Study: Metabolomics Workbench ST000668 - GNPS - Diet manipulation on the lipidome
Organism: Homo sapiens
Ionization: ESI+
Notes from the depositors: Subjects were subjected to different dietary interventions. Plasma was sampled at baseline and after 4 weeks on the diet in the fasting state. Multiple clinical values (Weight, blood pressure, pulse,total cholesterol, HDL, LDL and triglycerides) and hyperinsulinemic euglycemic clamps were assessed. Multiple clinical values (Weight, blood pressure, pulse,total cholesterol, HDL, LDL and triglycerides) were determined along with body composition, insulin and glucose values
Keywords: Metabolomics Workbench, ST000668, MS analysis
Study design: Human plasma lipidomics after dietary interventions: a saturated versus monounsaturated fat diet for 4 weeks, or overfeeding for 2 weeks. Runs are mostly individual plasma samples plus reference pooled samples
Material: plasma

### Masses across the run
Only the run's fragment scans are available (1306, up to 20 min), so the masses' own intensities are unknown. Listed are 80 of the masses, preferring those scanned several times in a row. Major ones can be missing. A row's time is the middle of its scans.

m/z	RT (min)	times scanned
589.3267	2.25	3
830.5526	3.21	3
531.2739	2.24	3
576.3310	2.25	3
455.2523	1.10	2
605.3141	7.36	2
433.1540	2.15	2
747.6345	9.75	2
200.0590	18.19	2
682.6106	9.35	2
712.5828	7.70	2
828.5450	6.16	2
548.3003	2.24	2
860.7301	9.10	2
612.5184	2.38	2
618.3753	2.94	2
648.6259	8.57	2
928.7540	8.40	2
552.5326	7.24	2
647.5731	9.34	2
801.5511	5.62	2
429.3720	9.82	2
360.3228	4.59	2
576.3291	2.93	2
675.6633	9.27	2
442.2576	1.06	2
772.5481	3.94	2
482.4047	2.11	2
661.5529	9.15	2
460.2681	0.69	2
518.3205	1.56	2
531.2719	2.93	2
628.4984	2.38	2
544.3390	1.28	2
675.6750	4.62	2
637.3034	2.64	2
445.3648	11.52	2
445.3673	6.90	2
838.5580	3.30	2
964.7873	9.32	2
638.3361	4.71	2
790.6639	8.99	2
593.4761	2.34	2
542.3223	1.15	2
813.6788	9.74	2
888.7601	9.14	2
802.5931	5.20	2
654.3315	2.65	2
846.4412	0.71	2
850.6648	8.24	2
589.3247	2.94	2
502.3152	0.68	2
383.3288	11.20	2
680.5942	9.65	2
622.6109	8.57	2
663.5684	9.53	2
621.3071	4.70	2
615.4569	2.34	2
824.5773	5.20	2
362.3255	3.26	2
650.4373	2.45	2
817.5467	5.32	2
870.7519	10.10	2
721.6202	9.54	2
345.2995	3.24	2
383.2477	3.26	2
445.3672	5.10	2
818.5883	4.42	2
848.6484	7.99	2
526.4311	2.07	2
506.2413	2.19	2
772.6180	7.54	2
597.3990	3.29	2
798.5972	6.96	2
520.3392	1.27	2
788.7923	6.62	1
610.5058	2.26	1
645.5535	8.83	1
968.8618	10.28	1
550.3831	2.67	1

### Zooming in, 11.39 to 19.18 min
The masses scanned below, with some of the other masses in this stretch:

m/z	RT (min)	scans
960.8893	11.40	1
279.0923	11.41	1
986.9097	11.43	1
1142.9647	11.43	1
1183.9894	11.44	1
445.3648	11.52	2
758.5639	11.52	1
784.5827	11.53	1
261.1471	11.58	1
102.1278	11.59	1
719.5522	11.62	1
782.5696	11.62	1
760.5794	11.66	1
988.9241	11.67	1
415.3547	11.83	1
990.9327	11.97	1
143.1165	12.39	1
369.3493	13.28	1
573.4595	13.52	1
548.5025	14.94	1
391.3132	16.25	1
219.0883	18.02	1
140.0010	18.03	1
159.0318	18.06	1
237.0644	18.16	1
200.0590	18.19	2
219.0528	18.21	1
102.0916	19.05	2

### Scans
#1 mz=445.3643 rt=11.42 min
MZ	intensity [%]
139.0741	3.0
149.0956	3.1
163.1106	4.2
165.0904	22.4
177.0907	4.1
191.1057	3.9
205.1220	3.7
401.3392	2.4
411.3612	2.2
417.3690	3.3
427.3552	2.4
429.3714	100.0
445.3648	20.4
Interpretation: Composition C29H49O3+; not identified further. A better scan would help confirm this.

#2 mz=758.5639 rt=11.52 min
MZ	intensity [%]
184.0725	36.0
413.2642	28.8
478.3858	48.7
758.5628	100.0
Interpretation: Level 3: PC 34:2 | C42H80NO8P | [M+H]+.
Fragment ions: m/z 758.5628 C42H81NO8P+ precursor | m/z 413.2642 C19H42O7P+ | m/z 184.0725 C5H15NO4P+

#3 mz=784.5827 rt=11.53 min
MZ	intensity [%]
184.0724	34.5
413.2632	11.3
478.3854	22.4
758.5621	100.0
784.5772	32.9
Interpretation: Tentative composition C44H83NO8P+.

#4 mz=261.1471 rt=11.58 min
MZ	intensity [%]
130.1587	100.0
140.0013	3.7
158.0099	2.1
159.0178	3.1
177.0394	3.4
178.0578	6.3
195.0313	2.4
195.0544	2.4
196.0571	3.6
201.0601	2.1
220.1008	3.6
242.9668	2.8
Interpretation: Tentative composition C16H21O3+. Another ion of the same compound would help confirm this. Some main peaks are unassigned, so the spectrum may be mixed.

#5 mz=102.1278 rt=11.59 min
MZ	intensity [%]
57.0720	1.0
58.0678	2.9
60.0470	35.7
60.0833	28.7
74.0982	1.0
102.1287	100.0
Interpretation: Tentative composition C6H16N+.

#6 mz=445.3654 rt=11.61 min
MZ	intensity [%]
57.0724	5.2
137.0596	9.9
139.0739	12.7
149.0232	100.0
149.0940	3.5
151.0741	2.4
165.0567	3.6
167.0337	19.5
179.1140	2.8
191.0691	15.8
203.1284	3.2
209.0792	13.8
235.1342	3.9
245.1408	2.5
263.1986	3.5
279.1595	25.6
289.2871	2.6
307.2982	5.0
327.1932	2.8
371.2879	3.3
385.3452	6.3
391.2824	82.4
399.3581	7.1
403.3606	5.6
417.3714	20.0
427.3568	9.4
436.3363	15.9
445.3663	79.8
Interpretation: Tentative composition C29H49O3+. May be an in-source fragment.

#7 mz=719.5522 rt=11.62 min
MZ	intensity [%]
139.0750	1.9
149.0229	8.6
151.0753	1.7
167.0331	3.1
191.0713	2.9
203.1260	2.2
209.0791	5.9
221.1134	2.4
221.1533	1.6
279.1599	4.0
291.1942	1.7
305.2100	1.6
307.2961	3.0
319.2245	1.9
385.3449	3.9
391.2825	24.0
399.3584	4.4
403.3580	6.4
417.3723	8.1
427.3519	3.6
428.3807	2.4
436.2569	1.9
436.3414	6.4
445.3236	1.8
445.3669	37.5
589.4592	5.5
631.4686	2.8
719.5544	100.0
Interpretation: Candidate ion formulas, none certain: C40H76N2NaO7+ 0.09.

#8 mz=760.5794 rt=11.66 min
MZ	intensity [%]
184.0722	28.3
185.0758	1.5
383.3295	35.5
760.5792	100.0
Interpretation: phosphatidylcholine; PC 34:1; C42H82NO8P; [M+H]+.
Fragment ions: m/z 760.5792 C42H83NO8P+ precursor | m/z 383.3295 C27H43O+ | m/z 184.0722 C5H15NO4P+

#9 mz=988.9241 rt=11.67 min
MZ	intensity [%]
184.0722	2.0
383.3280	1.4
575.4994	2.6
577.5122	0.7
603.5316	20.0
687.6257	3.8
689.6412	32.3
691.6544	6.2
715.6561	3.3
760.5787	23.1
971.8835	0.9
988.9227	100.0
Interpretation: Level 3: TG 60:2 | C63H118O6 | [M+NH4]+.
Fragment ions: m/z 988.9227 C63H122NO6+ precursor | m/z 715.6561 C47H87O4+ | m/z 691.6544 C45H87O4+ | m/z 689.6412 C45H85O4+ | m/z 687.6257 C45H83O4+ | m/z 603.5316 C39H71O4+ | m/z 575.4994 C37H67O4+ | m/z 383.3280 C27H43O+

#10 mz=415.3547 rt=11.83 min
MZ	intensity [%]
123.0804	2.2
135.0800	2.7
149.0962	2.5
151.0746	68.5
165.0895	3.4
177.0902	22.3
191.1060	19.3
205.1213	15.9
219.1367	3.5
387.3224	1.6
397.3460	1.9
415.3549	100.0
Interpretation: Composition C28H47O2+; not identified further.
Fragment ions: m/z 415.3549 C28H47O2+ precursor | m/z 219.1367 C14H19O2+ | m/z 205.1213 C13H17O2+ | m/z 191.1060 C12H15O2+ | m/z 177.0902 C11H13O2+ | m/z 151.0746 C9H11O2+ | m/z 135.0800 C9H11O+

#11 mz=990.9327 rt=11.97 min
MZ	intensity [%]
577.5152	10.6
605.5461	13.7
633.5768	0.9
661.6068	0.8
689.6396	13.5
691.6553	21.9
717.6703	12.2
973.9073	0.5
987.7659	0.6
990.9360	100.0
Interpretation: Tentative composition C63H124NO6+.
Fragment ions: m/z 990.9360 C63H124NO6+ precursor | m/z 717.6703 C47H89O4+ | m/z 691.6553 C45H87O4+ | m/z 689.6396 C45H85O4+ | m/z 633.5768 C41H77O4+ | m/z 605.5461 C39H73O4+ | m/z 577.5152 C37H69O4+

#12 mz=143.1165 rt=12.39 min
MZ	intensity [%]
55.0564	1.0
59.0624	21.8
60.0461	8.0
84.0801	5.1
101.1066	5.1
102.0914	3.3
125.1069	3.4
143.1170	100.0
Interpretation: Likely formula C7H14N2O ([M+H]+, ion C7H15N2O+).

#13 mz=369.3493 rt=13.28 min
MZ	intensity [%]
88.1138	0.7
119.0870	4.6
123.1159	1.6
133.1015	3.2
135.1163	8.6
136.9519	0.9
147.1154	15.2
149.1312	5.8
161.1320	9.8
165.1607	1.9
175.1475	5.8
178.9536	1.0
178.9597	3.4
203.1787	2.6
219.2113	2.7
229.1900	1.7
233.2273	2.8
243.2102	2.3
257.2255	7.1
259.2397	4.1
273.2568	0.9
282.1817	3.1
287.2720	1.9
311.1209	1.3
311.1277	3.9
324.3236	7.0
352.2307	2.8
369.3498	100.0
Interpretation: Tentative composition C27H45+.
Fragment ions: m/z 369.3498 C27H45+ precursor | m/z 287.2720 C21H35+ | m/z 273.2568 C20H33+ | m/z 257.2255 C19H29+ | m/z 243.2102 C18H27+ | m/z 233.2273 C17H29+ | m/z 219.2113 C16H27+ | m/z 203.1787 C15H23+ | m/z 175.1475 C13H19+ | m/z 161.1320 C12H17+ | m/z 149.1312 C11H17+ | m/z 135.1163 C10H15+ | m/z 133.1015 C10H13+ | m/z 123.1159 C9H15+

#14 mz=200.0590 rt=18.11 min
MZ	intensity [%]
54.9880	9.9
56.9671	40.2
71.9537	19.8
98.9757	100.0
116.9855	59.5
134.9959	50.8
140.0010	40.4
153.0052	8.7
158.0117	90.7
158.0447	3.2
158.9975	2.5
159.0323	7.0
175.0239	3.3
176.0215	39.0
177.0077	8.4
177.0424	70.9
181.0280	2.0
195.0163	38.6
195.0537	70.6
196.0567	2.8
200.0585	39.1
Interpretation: Reads as calcium adduct ion (CaC7H14NO3+).

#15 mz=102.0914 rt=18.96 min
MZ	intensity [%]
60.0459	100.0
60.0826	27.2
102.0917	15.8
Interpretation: Tentative composition C5H12NO+. Some main peaks are unassigned, so the spectrum may be mixed.

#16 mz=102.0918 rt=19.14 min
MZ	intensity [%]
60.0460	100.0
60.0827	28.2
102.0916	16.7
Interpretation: Tentative composition C5H12NO+. Some main peaks are unassigned, so the spectrum may be mixed.

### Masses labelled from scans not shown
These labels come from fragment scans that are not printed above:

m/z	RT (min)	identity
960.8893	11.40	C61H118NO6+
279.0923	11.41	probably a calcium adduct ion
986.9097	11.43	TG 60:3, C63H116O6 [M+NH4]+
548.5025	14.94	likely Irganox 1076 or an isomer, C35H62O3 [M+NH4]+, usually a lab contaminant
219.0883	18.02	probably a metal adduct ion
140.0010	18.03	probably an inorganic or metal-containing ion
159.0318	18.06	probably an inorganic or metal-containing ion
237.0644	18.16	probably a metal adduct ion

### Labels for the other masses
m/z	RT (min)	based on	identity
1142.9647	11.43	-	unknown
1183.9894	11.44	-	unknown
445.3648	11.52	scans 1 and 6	probably C29H49O3+
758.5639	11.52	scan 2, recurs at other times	PC 34:2, C42H80NO8P [M+H]+ (perhaps background, or a peak's tail)
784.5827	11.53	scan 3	tentatively C44H83NO8P+
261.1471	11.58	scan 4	tentatively C16H21O3+ (the spectrum may be mixed)
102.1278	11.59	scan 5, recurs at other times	tentatively C6H16N+ (perhaps background, or a peak's tail)
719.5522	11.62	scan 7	unknown
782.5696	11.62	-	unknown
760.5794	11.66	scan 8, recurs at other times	PC 34:1, C42H82NO8P [M+H]+ (perhaps background, or a peak's tail)
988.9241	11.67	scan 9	TG 60:2, C63H118O6 [M+NH4]+
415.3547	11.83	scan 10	C28H47O2+
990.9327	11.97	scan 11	tentatively C63H124NO6+
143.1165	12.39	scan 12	probably C7H14N2O [M+H]+
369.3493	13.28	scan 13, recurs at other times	tentatively C27H45+ (perhaps background, or a peak's tail)
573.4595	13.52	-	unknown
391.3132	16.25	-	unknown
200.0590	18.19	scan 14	probably a calcium adduct ion
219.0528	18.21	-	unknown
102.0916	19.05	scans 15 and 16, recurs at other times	tentatively C5H12NO+ (the spectrum may be mixed) (perhaps background, or a peak's tail)